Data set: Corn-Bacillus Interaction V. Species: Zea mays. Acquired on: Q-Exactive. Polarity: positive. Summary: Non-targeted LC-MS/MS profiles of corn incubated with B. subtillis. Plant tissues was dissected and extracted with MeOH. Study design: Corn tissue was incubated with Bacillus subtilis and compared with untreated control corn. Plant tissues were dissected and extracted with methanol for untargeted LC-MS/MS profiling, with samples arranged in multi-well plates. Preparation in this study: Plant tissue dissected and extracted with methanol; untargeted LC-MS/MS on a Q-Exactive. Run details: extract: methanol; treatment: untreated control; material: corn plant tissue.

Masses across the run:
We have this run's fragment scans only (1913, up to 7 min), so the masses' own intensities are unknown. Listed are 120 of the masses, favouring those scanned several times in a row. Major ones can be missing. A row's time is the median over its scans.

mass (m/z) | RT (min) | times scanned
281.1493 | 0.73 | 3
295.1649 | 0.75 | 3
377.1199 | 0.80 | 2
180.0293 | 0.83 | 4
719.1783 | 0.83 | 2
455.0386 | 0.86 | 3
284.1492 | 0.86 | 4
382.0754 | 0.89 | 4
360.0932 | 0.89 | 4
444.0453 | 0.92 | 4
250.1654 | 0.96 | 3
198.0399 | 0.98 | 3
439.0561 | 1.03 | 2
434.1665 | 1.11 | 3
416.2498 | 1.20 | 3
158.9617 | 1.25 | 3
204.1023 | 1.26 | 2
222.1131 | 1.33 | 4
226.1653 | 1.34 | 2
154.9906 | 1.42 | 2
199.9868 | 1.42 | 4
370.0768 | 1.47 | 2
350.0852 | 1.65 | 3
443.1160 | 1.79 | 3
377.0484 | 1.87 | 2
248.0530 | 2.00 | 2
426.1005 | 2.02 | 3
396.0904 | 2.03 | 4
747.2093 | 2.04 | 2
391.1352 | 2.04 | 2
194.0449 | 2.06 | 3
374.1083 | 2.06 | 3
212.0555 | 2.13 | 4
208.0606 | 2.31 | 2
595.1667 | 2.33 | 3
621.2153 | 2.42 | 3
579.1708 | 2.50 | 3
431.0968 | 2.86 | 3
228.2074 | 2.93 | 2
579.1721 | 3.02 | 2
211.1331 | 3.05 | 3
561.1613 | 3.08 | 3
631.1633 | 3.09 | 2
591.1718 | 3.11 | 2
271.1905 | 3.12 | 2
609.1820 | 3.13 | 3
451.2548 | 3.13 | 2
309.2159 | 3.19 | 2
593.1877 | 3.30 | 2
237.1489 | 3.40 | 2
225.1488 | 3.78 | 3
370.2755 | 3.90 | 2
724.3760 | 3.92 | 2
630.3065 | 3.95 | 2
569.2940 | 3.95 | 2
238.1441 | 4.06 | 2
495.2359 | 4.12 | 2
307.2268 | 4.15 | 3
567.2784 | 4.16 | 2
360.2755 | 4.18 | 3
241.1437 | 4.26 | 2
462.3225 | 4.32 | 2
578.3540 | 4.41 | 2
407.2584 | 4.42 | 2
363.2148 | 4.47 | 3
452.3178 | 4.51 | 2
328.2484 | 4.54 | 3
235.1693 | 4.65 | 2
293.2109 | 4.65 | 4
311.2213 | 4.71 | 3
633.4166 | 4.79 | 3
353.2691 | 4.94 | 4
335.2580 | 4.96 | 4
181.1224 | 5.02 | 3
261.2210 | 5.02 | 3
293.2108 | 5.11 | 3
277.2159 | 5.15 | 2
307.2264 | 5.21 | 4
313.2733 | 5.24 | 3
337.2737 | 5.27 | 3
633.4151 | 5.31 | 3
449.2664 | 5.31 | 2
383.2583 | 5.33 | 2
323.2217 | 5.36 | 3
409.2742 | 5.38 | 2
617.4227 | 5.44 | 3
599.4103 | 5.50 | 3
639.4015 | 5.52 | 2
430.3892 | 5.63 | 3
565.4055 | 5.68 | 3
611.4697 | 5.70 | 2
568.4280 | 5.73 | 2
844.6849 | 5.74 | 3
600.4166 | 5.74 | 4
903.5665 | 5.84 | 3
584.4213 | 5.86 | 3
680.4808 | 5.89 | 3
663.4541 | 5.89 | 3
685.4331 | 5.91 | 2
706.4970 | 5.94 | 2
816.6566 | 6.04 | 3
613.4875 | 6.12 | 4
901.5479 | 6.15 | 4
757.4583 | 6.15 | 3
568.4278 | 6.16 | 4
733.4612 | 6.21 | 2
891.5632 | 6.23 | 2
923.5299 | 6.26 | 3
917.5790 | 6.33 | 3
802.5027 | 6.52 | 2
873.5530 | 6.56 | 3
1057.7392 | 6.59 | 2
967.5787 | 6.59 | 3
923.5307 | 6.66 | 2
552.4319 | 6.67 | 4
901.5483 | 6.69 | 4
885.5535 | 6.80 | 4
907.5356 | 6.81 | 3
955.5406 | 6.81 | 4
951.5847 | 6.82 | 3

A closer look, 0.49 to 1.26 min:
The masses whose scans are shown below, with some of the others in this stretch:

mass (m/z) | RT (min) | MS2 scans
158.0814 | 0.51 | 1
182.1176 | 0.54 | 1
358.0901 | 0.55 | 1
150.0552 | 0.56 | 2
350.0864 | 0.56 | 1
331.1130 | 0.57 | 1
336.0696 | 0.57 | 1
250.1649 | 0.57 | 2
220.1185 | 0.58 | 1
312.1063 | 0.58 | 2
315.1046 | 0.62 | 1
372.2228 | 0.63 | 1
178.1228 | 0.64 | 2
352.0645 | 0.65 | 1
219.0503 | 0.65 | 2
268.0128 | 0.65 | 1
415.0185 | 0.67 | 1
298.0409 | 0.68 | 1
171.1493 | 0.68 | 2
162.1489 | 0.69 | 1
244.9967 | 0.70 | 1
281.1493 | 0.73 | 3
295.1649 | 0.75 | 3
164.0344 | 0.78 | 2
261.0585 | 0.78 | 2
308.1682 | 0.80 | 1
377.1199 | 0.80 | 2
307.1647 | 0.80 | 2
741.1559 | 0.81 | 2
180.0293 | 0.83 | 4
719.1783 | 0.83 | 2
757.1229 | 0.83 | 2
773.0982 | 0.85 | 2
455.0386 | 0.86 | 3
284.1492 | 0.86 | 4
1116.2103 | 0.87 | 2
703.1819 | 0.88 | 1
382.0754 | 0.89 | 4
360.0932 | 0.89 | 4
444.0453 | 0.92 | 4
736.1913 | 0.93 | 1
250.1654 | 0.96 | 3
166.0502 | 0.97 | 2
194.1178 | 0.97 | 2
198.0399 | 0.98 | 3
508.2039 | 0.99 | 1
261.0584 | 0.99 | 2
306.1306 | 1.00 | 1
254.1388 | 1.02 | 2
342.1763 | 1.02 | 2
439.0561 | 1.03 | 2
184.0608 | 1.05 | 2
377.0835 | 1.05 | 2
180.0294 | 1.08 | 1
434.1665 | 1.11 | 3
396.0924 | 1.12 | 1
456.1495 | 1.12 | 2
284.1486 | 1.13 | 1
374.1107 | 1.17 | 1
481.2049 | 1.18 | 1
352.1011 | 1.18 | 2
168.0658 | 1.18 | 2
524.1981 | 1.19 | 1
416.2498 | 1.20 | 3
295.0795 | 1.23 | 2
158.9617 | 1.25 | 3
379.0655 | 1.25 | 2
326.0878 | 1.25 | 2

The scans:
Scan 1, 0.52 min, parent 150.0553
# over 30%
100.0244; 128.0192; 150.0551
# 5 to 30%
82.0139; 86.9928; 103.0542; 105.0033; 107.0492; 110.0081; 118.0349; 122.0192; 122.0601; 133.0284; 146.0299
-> Ion formula C8H8NO2+; adduct and structure open. A better scan would help confirm this. Some main peaks are unassigned, so the spectrum may be mixed.

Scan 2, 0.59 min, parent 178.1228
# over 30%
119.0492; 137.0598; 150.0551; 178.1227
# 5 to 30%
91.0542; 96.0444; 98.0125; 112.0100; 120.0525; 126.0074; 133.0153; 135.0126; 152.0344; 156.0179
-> Best ion formula, uncertain: C11H16NO+.

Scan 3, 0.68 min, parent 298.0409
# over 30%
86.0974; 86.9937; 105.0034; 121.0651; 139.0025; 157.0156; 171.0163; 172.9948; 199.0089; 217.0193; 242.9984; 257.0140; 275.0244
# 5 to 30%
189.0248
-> Low-mass fragments fit 86.0974 C5H12N+. Commonly read as 86.0974 (leucine or isoleucine immonium), though other structures fit.

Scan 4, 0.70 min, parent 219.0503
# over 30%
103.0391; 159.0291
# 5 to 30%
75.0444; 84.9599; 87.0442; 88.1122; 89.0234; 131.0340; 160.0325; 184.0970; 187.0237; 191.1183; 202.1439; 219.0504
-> Likely formula C8H10O7 ([M+H]+, ion C8H11O7+).
Peaks: 219.0504: precursor | 187.0237: C7H7O6+ loss of CH4O | 159.0291: C6H7O5+ loss of C2H4O2 | 131.0340: C5H7O4+ loss of C3H4O3 | 103.0391: C4H7O3+ | 89.0234: C3H5O3+ | 87.0442: C4H7O2+ | 75.0444: C3H7O2+

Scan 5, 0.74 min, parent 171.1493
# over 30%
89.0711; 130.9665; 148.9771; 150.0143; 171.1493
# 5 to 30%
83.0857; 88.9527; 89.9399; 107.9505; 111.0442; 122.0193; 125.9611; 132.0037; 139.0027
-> Best ion formula, uncertain: C9H19N2O+. This spectrum alone may not be enough to confirm it. Some main peaks are unassigned, so the spectrum may be mixed.

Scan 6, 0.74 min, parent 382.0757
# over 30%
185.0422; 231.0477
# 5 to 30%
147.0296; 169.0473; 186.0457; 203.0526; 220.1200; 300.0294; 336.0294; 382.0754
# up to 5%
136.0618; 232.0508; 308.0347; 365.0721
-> Likely formula C14H17NO10 ([M+Na]+, ion C14H17NNaO10+). This ion alone may not settle the call.
Peaks: 382.0754: precursor | 231.0477: C7H12NaO7+ | 203.0526: C6H12NaO6+ | 185.0422: C6H10NaO5+ | 169.0473: C6H10NaO4+ | 147.0296: C5H7O5+

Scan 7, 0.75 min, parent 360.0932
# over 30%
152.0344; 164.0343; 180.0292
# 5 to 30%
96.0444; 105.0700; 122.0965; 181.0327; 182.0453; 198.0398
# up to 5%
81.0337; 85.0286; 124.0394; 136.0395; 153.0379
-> Comes out with scan 6, and the two masses fit one molecule, C14H17NO10, as [M+Na]+ there and [M+H]+ here. Tentatively TRIBOA-glucoside, O=C1C(OC2OC(CO)C(O)C(O)C2O)Oc2cc(O)ccc2N1O or a related isomer (C14H17NO10, [M+H]+).
Peaks: 198.0398: C8H8NO5+ | 182.0453: C8H8NO4+ | 180.0292: C8H6NO4+ | 164.0343: C8H6NO3+ | 152.0344: C7H6NO3+ | 136.0395: C7H6NO2+ | 122.0965: C8H12N+ | 105.0700: C8H9+ | 96.0444: C5H6NO+ | 85.0286: C4H5O2+

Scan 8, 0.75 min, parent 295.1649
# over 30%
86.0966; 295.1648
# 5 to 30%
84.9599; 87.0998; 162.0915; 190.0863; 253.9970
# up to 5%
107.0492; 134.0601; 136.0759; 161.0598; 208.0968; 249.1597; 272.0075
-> Best ion formula, uncertain: C15H23N2O4+. Class: Carboxylic acids and derivatives.
Possible structures for C15H22N2O4 [M+H]+ (probability): H-Leu-Tyr-OH, CC(C)CC(N)C(=O)NC(Cc1ccc(O)cc1)C(=O)O, p=0.15 | Ile-Tyr, CCC(C)C(N)C(=O)NC(Cc1ccc(O)cc1)C(=O)O, p=0.05 | something else, p=0.80
Peaks: 295.1648: precursor | 249.1597: C14H21N2O2+ loss of CH2O2 | 190.0863: C11H12NO2+ | 162.0915: C10H12NO+ | 107.0492: C7H7O+ | 86.0966: C5H12N+

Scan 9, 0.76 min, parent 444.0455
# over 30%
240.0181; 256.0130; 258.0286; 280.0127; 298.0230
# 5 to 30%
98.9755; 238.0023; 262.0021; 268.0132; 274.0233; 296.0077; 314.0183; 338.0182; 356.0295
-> Likely metal adduct ion.

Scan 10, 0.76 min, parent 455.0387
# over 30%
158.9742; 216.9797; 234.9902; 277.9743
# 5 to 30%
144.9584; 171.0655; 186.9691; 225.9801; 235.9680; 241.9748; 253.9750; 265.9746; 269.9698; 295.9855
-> Likely inorganic or metal-containing ion.

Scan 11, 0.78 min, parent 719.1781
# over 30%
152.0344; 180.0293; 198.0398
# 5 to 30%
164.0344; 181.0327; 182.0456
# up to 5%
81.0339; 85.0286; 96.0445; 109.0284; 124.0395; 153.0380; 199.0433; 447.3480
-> Comes out with scan 7, and the two masses fit one molecule, C14H17NO10, as [M+H]+ there and [2M+H]+ here. That would make the ion C28H35N2O20+.
Peaks: 198.0398: C8H8NO5+ | 182.0456: C8H8NO4+ | 180.0293: C8H6NO4+ | 164.0344: C8H6NO3+ | 152.0344: C7H6NO3+

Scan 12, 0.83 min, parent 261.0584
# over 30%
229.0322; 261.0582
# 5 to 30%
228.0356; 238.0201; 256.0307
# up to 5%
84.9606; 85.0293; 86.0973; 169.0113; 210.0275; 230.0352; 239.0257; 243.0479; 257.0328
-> Likely formula C8H14O8 ([M+Na]+, ion C8H14NaO8+).
Possible structures for C8H14O8 [M+Na]+ (probability): COC1(C(=O)O)OC(CO)C(O)C(O)C1O, p=0.21 | COC1OC(C(O)C(=O)O)C(O)C(O)C1O (in silico), p=0.03 | something else, p=0.76
Peaks: 261.0582: precursor | 243.0479: C8H12NaO7+ loss of H2O | 229.0322: C7H10NaO7+ loss of CH4O | 169.0113: C5H6NaO5+ loss of C3H8O3 | 85.0293: C4H5O2+

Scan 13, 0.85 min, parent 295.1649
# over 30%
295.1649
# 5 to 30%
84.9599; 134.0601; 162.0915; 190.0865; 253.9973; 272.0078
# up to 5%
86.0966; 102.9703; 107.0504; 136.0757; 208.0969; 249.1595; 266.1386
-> Likely formula C15H22N2O4 ([M+H]+, ion C15H23N2O4+). A better scan would help confirm this.
Peaks: 295.1649: precursor | 266.1386: C14H20NO4+ loss of CH3N | 249.1595: C14H21N2O2+ loss of CH2O2 | 208.0969: C11H14NO3+ loss of C4H9NO | 190.0865: C11H12NO2+ | 162.0915: C10H12NO+ | 136.0757: C8H10NO+ | 134.0601: C8H8NO+ | 86.0966: C5H12N+

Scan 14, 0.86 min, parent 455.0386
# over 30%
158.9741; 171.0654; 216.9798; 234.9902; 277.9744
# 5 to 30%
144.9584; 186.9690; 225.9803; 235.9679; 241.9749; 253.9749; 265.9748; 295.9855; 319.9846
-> Likely inorganic or metal-containing ion.

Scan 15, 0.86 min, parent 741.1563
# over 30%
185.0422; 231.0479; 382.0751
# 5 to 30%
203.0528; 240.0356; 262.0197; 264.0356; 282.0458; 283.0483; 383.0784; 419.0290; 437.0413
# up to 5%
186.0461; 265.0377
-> Best ion formula, uncertain: C28H34N2NaO20+. This ion alone may not settle the call.
Peaks: 282.0458: C8H12NO10+ | 264.0356: C8H10NO9+ | 262.0197: C8H8NO9+ | 240.0356: C6H10NO9+ | 231.0479: C7H12NaO7+ | 203.0528: C6H12NaO6+ | 185.0422: C6H10NaO5+

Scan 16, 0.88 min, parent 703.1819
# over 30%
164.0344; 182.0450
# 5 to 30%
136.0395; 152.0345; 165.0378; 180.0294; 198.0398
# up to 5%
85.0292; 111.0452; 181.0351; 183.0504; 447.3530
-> Formula only (level 4): ion C29H33F2N2O16+; adduct uncertain.
Peaks: 198.0398: C8H8NO5+ | 182.0450: C8H8NO4+ | 164.0344: C8H6NO3+ | 136.0395: C7H6NO2+

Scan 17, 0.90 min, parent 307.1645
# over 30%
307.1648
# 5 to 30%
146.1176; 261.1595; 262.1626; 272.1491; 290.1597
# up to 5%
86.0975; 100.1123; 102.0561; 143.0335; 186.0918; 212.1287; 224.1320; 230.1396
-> Best ion formula, uncertain: C16H23N2O4+. A better scan would help confirm this.
Peaks: 307.1648: precursor | 261.1595: C15H21N2O2+ loss of CH2O2 | 230.1396: C11H20NO4+ loss of C5H3N | 224.1320: C15H16N2+• | 212.1287: C11H18NO3+ loss of C5H5NO | 186.0918: C12H12NO+ | 146.1176: C7H16NO2+ | 143.0335: C6H7O4+ | 100.1123: C6H14N+ | 86.0975: C5H12N+

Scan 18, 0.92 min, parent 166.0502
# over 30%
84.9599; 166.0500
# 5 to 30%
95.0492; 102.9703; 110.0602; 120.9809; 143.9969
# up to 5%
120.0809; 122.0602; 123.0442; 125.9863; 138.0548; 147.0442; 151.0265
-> Probably not a sample metabolite as such: calcium adduct ion, CaC2H12N3O3+.

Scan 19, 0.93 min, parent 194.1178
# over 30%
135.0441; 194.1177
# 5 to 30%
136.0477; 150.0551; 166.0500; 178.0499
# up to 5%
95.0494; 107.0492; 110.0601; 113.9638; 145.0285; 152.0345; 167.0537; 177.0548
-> Likely formula C11H15NO2 ([M+H]+, ion C11H16NO2+).
Peaks: 194.1177: precursor | 150.0551: C8H8NO2+ loss of C3H8 | 135.0441: C8H7O2+ loss of C3H9N | 110.0601: C6H8NO+ loss of C5H8O | 107.0492: C7H7O+ loss of C4H9NO | 95.0494: C6H7O+ loss of C5H9NO

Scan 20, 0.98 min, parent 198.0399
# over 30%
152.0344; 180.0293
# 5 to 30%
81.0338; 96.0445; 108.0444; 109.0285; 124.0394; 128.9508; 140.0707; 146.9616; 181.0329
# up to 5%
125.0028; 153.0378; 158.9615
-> Likely formula C8H7NO5 ([M+H]+, ion C8H8NO5+).
Possible structures for C8H7NO5 [M+H]+ (probability): TRIBOA, O=C1C(O)Oc2cc(O)ccc2N1O, p=0.20 | something else, p=0.80
Peaks: 180.0293: C8H6NO4+ loss of H2O | 152.0344: C7H6NO3+ loss of CH2O2 | 124.0394: C6H6NO2+ loss of C2H2O3 | 109.0285: C6H5O2+ loss of C2H3NO3 | 108.0444: C6H6NO+ loss of C2H2O4 | 96.0445: C5H6NO+ | 81.0338: C5H5O+

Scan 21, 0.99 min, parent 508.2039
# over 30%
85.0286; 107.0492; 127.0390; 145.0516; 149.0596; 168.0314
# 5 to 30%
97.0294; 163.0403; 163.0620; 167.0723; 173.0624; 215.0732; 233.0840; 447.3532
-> Ion formula C21H34NO13+; adduct and structure open. Class: Organooxygen compounds.
Peaks: 233.0840: C16H11NO+• | 215.0732: C16H9N+• | 167.0723: C12H9N+• | 149.0596: C9H9O2+ | 127.0390: C6H7O3+ | 107.0492: C7H7O+ | 97.0294: C5H5O2+ | 85.0286: C4H5O2+

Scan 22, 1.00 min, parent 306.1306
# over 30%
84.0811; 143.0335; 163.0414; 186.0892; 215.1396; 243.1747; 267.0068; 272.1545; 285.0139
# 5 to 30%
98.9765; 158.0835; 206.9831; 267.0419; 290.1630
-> Tentatively 3,4,5,6-tetrahydroxy-2-(2-phenylethylamino)hexanal, O=CC(NCCc1ccccc1)C(O)C(O)C(O)CO or a related isomer (C14H21NO5, [M+Na]+).

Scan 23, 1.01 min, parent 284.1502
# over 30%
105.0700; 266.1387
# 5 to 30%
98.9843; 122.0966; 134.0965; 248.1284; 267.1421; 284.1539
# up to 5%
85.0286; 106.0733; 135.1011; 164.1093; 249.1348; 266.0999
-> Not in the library, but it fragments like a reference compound (OCC(O)C(O)C(O)C(CO)NCCc1ccccc1) offset by -2.0157 = -H2. So [M+H]+ of C14H21NO5. Reads as two fewer hydrogens (one more ring or double bond). Treat the relationship as a lead only.
Peaks: 266.1387: C14H20NO4+ loss of H2O | 248.1284: C14H18NO3+ loss of 2 H2O | 134.0965: C9H12N+ | 122.0966: C8H12N+ | 105.0700: C8H9+

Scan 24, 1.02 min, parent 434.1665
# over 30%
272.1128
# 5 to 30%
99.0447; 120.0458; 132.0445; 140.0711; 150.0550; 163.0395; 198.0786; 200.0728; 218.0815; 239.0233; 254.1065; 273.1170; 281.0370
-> Likely formula C18H27NO11 ([M+H]+, ion C18H28NO11+).
Possible structures for C18H27NO11 [M+H]+ (probability): O=C(O)c1ccccc1NCC(O)C(OC1OC(CO)C(O)C(O)C1O)C(O)CO (in silico), p=0.11 | O=C(O)c1ccccc1NCC(O)C(O)C(O)COC1OC(CO)C(O)C(O)C1O (in silico), p=0.06 | O=C(O)c1ccccc1NCC(O)C(O)C(CO)OC1OC(CO)C(O)C(O)C1O (in silico), p=0.03 | something else, p=0.80
Peaks: 272.1128: C12H18NO6+ | 218.0815: C12H12NO3+ | 163.0395: C9H7O3+ | 150.0550: C8H8NO2+ | 140.0711: C7H10NO2+ | 132.0445: C8H6NO+ | 99.0447: C5H7O2+

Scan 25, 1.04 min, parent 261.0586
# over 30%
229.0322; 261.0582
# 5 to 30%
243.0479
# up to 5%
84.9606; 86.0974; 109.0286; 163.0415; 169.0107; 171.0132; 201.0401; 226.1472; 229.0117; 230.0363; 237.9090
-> Likely formula C8H14O8 ([M+Na]+, ion C8H14NaO8+).
Possible structures for C8H14O8 [M+Na]+ (probability): COC1(C(=O)O)OC(CO)C(O)C(O)C1O, p=0.25 | COC1OC(C(O)C(=O)O)C(O)C(O)C1O (in silico), p=0.03 | something else, p=0.72
Peaks: 261.0582: precursor | 243.0479: C8H12NaO7+ loss of H2O | 229.0322: C7H10NaO7+ loss of CH4O | 201.0401: C8H9O6+ | 169.0107: C5H6NaO5+ loss of C3H8O3 | 109.0286: C6H5O2+

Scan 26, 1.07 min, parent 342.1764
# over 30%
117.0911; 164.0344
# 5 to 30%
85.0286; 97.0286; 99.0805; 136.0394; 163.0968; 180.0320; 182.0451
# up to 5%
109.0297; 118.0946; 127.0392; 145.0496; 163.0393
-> Ion formula C13H28NO9+; adduct and structure open. Class: Fatty Acyls.
Peaks: 182.0451: C8H8NO4+ | 164.0344: C8H6NO3+ | 163.0968: C7H15O4+ | 145.0496: C6H9O4+ | 127.0392: C6H7O3+ | 117.0911: C6H13O2+ | 99.0805: C6H11O+ | 97.0286: C5H5O2+ | 85.0286: C4H5O2+

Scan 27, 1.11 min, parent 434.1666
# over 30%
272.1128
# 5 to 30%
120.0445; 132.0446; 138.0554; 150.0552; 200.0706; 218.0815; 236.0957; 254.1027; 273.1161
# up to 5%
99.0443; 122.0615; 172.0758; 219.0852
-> Likely formula C18H27NO11 ([M+H]+, ion C18H28NO11+).
Possible structures for C18H27NO11 [M+H]+ (probability): O=C(O)c1ccccc1NCC(O)C(OC1OC(CO)C(O)C(O)C1O)C(O)CO (in silico), p=0.11 | O=C(O)c1ccccc1NCC(O)C(O)C(O)COC1OC(CO)C(O)C(O)C1O (in silico), p=0.06 | O=C(O)c1ccccc1NCC(O)C(O)C(CO)OC1OC(CO)C(O)C(O)C1O (in silico), p=0.03 | something else, p=0.80
Peaks: 272.1128: C12H18NO6+ | 254.1027: C12H16NO5+ | 218.0815: C12H12NO3+ | 200.0706: C12H10NO2+ | 172.0758: C11H10NO+ | 150.0552: C8H8NO2+ | 138.0554: C7H8NO2+ | 132.0446: C8H6NO+ | 120.0445: C7H6NO+ | 99.0443: C5H7O2+

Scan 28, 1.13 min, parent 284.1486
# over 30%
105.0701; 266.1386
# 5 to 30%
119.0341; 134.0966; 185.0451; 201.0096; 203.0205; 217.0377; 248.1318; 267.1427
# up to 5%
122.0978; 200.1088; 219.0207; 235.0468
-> Likely formula C14H21NO5 ([M+H]+, ion C14H22NO5+).
Possible structures for C14H21NO5 [M+H]+ (probability): 3,4,5,6-tetrahydroxy-2-(2-phenylethylamino)hexanal, O=CC(NCCc1ccccc1)C(O)C(O)C(O)CO, p=0.14 | OCC1OC(O)(CNCCc2ccccc2)C(O)C1O (in silico), p=0.05 | OC1COC(O)(CNCCc2ccccc2)C(O)C1O (in silico), p=0.05 | OCC1(O)OC(CNCCc2ccccc2)C(O)C1O, p=0.03 | something else, p=0.73
Peaks: 266.1386: C14H20NO4+ loss of H2O | 185.0451: C8H9O5+ loss of C6H13N | 134.0966: C9H12N+ | 119.0341: C4H7O4+ | 105.0701: C8H9+

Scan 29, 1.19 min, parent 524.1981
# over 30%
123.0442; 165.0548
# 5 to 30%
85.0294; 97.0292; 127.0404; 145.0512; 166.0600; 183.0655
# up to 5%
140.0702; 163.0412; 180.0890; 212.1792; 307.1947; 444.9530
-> Likely formula C21H30O14 ([M+NH4]+, ion C21H34NO14+). Class: Organooxygen compounds.
Possible structures for C21H30O14 [M+NH4]+ (probability): Perseitol Heptaacetate, CC(=O)OCC(OC(C)=O)C(OC(C)=O)C(OC(C)=O)C(OC(C)=O)C(COC(C)=O)OC(C)=O, p=0.14 | something else, p=0.86
Peaks: 183.0655: C9H11O4+ | 165.0548: C9H9O3+ | 123.0442: C7H7O2+ | 97.0292: C5H5O2+ | 85.0294: C4H5O2+

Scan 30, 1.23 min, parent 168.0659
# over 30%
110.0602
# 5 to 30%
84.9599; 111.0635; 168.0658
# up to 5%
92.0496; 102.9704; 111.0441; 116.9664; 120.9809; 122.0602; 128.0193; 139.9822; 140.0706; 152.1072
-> Likely formula C8H9NO3 ([M+H]+, ion C8H10NO3+).
Peaks: 168.0658: precursor | 110.0602: C6H8NO+ loss of C2H2O2

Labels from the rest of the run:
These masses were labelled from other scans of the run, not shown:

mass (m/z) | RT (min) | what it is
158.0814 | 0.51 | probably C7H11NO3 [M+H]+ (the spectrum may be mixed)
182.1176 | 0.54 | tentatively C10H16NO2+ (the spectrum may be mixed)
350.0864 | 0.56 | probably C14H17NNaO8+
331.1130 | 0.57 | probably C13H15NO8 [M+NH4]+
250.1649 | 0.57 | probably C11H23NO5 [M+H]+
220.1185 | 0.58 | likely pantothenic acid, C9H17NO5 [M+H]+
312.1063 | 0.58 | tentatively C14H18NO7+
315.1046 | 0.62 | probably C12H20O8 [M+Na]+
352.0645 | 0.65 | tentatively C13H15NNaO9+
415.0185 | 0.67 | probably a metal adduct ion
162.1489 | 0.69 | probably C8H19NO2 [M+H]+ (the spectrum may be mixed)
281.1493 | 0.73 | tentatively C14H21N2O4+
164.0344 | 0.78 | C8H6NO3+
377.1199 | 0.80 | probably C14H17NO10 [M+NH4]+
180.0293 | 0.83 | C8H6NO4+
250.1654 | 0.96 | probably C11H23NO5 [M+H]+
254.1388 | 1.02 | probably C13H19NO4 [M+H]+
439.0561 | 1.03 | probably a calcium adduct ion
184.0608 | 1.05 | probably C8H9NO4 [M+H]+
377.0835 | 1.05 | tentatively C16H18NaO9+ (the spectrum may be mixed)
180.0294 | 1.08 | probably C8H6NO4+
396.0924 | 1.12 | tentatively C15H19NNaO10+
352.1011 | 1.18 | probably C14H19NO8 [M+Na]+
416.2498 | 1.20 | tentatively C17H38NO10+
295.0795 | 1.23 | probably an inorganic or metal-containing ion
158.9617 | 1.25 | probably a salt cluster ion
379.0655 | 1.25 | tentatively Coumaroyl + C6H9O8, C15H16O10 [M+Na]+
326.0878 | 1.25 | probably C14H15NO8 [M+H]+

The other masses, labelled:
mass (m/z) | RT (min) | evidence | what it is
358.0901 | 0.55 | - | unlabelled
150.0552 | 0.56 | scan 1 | probably C8H8NO2+ (the spectrum may be mixed)
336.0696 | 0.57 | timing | probably [M+Na]+ of the molecule that gives 331.1130 (C13H15NO8)
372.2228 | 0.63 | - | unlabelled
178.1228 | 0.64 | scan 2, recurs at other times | tentatively C11H16NO+ (perhaps background, or a peak's tail)
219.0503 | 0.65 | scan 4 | probably C8H10O7 [M+H]+
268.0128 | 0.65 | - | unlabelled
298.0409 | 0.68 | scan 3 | unlabelled
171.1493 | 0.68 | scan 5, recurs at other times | tentatively C9H19N2O+ (the spectrum may be mixed) (perhaps background, or a peak's tail)
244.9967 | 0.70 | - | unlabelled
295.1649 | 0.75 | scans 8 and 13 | probably C15H22N2O4 [M+H]+
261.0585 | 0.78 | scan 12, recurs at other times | probably C8H14O8 [M+Na]+ (perhaps background, or a peak's tail)
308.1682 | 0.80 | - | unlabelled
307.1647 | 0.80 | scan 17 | tentatively C16H23N2O4+
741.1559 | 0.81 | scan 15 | tentatively C28H34N2NaO20+
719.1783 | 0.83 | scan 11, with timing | probably [2M+H]+ of the molecule that gives 360.0932 (tentatively TRIBOA-glucoside or an isomer)
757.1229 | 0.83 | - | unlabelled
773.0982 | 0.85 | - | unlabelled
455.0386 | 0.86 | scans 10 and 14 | probably an inorganic or metal-containing ion
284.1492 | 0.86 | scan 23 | probably C14H21NO5 [M+H]+
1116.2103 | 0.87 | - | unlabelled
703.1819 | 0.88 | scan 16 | C29H33F2N2O16+
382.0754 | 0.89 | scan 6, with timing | probably [M+Na]+ of the molecule that gives 360.0932 (tentatively TRIBOA-glucoside or an isomer)
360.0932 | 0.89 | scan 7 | tentatively TRIBOA-glucoside or an isomer, C14H17NO10 [M+H]+
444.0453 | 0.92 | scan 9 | probably a metal adduct ion
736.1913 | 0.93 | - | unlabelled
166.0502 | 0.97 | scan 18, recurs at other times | probably a calcium adduct ion (perhaps background, or a peak's tail)
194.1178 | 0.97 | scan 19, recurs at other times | probably C11H15NO2 [M+H]+ (perhaps background, or a peak's tail)
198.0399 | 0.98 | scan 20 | probably C8H7NO5 [M+H]+
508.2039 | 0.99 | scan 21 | C21H34NO13+
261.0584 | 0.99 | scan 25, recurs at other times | probably C8H14O8 [M+Na]+ (perhaps background, or a peak's tail)
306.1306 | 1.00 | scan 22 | tentatively 3,4,5,6-tetrahydroxy-2-(2-phenylethylamino)hexanal or an isomer, C14H21NO5 [M+Na]+
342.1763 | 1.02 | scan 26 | C13H28NO9+
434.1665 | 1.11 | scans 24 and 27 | probably C18H27NO11 [M+H]+
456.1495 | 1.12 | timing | probably [M+Na]+ of the molecule that gives 434.1665 (C18H27NO11)
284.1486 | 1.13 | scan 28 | probably C14H21NO5 [M+H]+
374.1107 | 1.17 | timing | probably [M+NH4]+ of the molecule that gives 379.0655 (tentatively Coumaroyl + C6H9O8)
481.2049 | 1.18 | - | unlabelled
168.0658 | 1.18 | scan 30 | probably C8H9NO3 [M+H]+
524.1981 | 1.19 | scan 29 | probably C21H30O14 [M+NH4]+

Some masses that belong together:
- At 0.57 min, 2 masses probably come from one molecule, C13H15NO8: 331.1130 [M+NH4]+ and 336.0696 [M+Na]+.
- At 0.89 min, 3 masses probably come from one molecule, tentatively TRIBOA-glucoside or an isomer (C14H17NO10): 360.0932 [M+H]+, 382.0754 [M+Na]+ and 719.1783 [2M+H]+.
- At 1.11 min, 2 masses probably come from one molecule, C18H27NO11: 434.1665 [M+H]+ and 456.1495 [M+Na]+.
- At 1.25 min, 2 masses probably come from one molecule, tentatively Coumaroyl + C6H9O8 (C15H16O10): 379.0655 [M+Na]+ and 374.1107 [M+NH4]+.